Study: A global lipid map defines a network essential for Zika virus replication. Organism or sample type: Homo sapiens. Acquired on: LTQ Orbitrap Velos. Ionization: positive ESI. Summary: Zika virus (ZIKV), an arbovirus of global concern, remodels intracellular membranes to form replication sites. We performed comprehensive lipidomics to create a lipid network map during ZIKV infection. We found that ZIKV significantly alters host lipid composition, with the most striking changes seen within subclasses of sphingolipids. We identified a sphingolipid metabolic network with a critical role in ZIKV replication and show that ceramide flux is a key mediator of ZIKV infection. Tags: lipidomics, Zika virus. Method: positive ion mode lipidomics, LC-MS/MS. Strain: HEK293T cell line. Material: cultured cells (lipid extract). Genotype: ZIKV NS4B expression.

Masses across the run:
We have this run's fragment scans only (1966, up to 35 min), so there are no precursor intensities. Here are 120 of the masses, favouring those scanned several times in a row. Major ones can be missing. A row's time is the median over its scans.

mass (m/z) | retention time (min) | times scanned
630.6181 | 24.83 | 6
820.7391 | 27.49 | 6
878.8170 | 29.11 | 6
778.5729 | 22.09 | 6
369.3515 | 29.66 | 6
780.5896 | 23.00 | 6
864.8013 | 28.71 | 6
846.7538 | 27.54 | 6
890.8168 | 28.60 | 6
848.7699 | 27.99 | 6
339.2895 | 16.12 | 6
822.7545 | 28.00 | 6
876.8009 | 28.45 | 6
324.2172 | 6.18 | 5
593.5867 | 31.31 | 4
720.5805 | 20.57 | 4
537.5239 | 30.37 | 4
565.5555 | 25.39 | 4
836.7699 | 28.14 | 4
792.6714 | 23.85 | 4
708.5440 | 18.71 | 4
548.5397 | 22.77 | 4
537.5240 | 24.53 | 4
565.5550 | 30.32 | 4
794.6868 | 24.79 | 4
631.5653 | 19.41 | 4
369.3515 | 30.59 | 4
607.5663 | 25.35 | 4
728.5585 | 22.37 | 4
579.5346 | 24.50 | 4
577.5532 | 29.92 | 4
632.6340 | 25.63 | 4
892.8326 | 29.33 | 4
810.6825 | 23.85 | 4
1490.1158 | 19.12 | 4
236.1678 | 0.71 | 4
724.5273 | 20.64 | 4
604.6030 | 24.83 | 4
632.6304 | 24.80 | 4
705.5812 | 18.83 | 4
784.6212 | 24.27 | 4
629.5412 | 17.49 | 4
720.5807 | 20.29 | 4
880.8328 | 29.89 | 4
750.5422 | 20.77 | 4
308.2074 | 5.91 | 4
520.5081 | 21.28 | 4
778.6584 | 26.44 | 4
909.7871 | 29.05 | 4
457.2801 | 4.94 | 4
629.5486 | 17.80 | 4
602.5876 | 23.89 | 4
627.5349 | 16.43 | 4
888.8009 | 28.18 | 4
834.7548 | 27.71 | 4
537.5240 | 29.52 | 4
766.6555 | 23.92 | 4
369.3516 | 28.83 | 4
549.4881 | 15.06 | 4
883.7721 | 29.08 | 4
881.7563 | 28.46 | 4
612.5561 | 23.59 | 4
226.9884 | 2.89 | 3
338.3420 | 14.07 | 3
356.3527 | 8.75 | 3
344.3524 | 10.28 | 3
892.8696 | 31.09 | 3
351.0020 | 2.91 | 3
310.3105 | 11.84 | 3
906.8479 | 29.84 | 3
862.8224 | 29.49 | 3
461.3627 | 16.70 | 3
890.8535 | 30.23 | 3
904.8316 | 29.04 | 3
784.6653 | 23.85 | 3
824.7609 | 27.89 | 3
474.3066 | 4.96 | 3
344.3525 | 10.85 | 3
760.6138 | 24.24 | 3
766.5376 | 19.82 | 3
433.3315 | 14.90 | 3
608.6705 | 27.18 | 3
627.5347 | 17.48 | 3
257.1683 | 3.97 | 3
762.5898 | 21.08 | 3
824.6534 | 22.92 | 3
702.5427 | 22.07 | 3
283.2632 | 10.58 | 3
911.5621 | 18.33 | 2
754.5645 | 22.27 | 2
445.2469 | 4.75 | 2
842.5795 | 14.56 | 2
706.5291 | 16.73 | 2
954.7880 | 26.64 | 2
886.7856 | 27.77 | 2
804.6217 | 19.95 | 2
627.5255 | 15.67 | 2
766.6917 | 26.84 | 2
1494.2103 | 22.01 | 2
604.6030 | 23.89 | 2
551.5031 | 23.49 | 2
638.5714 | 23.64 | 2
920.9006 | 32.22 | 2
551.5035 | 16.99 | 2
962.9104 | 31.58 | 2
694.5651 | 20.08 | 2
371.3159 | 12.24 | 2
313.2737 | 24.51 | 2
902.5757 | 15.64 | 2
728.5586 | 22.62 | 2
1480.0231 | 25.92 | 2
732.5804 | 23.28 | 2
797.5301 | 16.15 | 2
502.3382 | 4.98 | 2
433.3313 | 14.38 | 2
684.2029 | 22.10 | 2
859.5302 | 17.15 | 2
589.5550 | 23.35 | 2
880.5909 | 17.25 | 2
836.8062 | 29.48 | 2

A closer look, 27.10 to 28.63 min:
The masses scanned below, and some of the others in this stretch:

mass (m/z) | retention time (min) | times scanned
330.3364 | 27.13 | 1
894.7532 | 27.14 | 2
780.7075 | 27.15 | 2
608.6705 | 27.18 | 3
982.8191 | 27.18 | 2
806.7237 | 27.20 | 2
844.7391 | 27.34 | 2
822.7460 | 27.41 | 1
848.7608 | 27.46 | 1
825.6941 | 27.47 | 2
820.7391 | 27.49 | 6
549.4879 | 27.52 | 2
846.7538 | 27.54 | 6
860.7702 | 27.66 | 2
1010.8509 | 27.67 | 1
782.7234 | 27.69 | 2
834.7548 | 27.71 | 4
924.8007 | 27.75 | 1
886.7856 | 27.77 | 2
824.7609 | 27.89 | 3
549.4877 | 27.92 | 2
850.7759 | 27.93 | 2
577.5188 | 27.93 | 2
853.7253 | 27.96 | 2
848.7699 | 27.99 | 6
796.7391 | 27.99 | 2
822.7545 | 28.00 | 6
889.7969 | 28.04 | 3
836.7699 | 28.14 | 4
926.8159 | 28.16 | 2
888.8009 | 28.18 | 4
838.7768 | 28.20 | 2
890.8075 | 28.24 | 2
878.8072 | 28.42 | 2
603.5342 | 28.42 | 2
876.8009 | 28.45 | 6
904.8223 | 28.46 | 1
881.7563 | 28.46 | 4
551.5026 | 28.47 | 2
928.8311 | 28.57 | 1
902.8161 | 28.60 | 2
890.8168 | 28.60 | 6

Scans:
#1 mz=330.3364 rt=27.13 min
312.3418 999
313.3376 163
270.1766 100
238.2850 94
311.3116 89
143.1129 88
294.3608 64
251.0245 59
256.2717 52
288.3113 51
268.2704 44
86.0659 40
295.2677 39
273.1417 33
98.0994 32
Tentative composition C20H44NO2+.

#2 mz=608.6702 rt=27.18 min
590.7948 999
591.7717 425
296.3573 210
Likely inorganic or metal-containing ion. A better scan would help confirm this.

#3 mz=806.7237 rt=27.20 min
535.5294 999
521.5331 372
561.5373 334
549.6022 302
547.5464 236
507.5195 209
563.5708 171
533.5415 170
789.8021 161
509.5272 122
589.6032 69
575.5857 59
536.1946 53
Composition C50H96NO6+; not identified further. A better scan would help confirm this.

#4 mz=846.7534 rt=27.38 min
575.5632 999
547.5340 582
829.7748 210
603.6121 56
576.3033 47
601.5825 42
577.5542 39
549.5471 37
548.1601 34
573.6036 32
Composition C53H100NO6+; not identified further. Likely class: Glycerolipids. A better scan would help confirm this.

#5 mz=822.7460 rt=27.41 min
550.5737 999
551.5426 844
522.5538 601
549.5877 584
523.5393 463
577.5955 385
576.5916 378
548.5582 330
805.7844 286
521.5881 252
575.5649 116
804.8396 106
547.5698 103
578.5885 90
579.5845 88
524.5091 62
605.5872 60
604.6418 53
Composition C51H98NO6+; not identified further. The selected precursor is its M+2 isotope peak.

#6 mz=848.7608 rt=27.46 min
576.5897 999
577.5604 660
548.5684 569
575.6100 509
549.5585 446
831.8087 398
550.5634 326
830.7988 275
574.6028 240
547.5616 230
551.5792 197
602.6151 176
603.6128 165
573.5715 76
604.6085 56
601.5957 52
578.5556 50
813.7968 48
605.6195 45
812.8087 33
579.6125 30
Tentative composition C53H100NO6+. The selected precursor is its M+2 isotope peak.

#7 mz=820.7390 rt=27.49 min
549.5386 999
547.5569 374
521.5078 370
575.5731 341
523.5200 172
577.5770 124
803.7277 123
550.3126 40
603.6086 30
Composition C51H98NO6+; not identified further. A better scan would help confirm this. Some main peaks are unassigned, so the spectrum may be mixed.

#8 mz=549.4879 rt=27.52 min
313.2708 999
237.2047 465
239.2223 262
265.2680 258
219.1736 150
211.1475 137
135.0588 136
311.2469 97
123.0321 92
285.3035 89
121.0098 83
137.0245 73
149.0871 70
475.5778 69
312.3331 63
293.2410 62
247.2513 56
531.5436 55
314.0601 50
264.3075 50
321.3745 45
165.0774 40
Composition C35H65O4+; not identified further. A better scan would help confirm this.

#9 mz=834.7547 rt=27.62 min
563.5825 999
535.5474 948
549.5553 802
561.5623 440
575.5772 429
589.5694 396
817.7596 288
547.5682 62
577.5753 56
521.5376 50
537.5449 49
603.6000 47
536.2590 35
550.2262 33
Composition C52H100NO6+; not identified further. A better scan would help confirm this.

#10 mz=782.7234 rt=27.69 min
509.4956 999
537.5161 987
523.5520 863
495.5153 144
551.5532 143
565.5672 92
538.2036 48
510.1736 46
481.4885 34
Tentative composition C48H96NO6+.

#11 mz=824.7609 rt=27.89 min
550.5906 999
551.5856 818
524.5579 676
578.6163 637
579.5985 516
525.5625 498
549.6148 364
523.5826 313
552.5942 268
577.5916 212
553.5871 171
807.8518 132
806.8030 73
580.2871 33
Tentative composition C51H100NO6+. The selected precursor is its M+2 isotope peak.

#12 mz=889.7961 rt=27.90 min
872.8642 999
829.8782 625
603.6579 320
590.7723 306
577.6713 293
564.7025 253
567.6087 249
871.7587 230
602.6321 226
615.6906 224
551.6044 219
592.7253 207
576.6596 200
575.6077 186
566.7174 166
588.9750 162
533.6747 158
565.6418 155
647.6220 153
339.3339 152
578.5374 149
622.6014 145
Tentative composition C55H105N2O6+. Another ion of the same compound would help confirm this.

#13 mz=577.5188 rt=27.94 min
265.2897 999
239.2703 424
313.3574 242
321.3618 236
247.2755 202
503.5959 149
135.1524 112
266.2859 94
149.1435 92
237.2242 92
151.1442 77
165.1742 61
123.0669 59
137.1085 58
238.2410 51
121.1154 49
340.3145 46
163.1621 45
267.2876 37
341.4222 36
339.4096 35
Tentative composition C37H69O4+.

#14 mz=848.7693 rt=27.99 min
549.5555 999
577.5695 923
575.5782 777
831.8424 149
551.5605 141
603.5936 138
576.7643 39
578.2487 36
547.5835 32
Tentative composition C53H102NO6+.

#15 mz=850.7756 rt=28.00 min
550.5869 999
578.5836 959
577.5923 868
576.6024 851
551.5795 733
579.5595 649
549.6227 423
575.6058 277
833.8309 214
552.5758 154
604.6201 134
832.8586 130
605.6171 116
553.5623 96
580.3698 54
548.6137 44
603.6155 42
Tentative composition C53H102NO6+. The selected precursor is its M+2 isotope peak.

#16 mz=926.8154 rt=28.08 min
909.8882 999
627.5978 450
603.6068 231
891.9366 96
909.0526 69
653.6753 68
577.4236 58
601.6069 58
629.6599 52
Tentative composition C59H108NO6+. Some main peaks are unassigned, so the spectrum may be mixed.

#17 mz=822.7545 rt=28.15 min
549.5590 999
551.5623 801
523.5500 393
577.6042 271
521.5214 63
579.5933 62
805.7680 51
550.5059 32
Tentative composition C51H100NO6+. A better scan would help confirm this.

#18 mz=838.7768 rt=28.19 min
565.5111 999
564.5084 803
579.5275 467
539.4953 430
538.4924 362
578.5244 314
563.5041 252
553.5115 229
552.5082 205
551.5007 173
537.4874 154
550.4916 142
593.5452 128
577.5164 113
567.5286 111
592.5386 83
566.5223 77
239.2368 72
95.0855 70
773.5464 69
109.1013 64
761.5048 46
Tentative composition C52H102NO6+. The selected precursor is its M+2 isotope peak.

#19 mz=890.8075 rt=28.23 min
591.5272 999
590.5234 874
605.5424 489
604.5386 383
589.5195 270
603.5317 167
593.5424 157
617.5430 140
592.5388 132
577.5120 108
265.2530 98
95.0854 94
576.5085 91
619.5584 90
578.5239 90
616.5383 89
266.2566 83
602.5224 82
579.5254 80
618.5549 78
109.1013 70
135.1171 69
Composition C56H106NO6+; not identified further. The selected precursor is its M+2 isotope peak.

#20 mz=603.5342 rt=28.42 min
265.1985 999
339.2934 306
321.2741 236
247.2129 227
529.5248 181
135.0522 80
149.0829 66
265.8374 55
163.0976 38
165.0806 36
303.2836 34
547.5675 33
Tentative composition C39H71O4+. Some main peaks are unassigned, so the spectrum may be mixed.

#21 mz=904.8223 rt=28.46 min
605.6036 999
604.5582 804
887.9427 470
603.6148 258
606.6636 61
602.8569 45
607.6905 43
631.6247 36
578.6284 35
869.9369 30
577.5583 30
Tentative composition C57H108NO6+. The selected precursor is its M+2 isotope peak.

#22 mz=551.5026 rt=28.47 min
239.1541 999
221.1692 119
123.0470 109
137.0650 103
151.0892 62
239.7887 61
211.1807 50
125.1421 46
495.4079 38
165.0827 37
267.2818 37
Composition C35H67O4+; not identified further. A better scan would help confirm this.

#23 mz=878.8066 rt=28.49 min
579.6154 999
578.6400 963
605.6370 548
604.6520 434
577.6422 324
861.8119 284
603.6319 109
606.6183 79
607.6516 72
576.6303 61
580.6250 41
Tentative composition C55H106NO6+. The selected precursor is its M+2 isotope peak.

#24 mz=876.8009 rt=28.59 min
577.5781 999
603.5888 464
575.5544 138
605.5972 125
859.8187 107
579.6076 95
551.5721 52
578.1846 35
Composition C55H106NO6+; not identified further. Likely class: Glycerolipids. A better scan would help confirm this.
Peaks: 579.6076 C39H79O2+

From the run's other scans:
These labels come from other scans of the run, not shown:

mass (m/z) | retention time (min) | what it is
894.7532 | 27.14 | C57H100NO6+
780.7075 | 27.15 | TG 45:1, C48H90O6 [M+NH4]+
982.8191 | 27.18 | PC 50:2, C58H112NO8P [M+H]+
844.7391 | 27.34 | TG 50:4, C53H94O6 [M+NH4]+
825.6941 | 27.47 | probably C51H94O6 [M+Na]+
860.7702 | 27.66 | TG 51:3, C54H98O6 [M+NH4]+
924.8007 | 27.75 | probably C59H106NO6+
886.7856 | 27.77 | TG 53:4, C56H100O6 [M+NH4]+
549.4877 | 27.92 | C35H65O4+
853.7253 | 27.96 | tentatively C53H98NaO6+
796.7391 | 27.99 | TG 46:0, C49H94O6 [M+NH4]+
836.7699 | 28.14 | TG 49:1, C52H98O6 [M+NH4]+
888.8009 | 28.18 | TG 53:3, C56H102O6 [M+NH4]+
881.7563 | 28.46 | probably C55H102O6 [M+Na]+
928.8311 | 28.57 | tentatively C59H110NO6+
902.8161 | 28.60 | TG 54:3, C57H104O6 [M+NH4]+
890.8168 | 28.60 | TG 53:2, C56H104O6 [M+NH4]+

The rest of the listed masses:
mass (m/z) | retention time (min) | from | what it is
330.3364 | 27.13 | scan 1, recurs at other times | tentatively C20H44NO2+ (perhaps background, or a peak's tail)
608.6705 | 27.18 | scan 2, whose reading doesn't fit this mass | unassigned
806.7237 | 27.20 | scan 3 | probably C50H96NO6+
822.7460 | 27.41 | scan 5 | perhaps an isotope peak of C51H98NO6+
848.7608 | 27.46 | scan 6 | perhaps an isotope peak of C53H100NO6+
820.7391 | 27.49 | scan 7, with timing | probably [M+NH4]+ of the molecule that gives 825.6941 (C51H94O6)
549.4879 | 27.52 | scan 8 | probably C35H65O4+
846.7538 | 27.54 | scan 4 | probably C53H100NO6+
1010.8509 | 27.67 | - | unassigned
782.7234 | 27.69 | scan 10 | tentatively C48H96NO6+
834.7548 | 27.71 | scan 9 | probably C52H100NO6+
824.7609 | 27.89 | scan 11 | perhaps an isotope peak of C51H100NO6+
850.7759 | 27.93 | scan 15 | perhaps an isotope peak of C53H102NO6+
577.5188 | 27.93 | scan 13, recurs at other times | tentatively C37H69O4+ (perhaps background, or a peak's tail)
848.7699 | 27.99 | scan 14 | tentatively C53H102NO6+
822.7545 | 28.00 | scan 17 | tentatively C51H100NO6+
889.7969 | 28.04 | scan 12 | tentatively C55H105N2O6+
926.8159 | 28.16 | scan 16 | tentatively C59H108NO6+ (the spectrum may be mixed)
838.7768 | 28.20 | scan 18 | perhaps an isotope peak of C52H102NO6+
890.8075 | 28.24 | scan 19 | perhaps an isotope peak of C56H106NO6+
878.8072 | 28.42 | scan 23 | perhaps an isotope peak of C55H106NO6+
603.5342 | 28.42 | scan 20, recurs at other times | tentatively C39H71O4+ (the spectrum may be mixed) (perhaps background, or a peak's tail)
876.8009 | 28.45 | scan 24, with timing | probably [M+NH4]+ of the molecule that gives 881.7563 (C55H102O6)
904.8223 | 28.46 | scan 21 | perhaps an isotope peak of C57H108NO6+
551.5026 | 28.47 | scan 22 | probably C35H67O4+

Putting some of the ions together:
- At 27.47 min, 2 masses probably come from one molecule, C51H94O6: 825.6941 [M+Na]+ and 820.7391 [M+NH4]+.
- At 28.46 min, 2 masses probably come from one molecule, C55H102O6: 881.7563 [M+Na]+ and 876.8009 [M+NH4]+.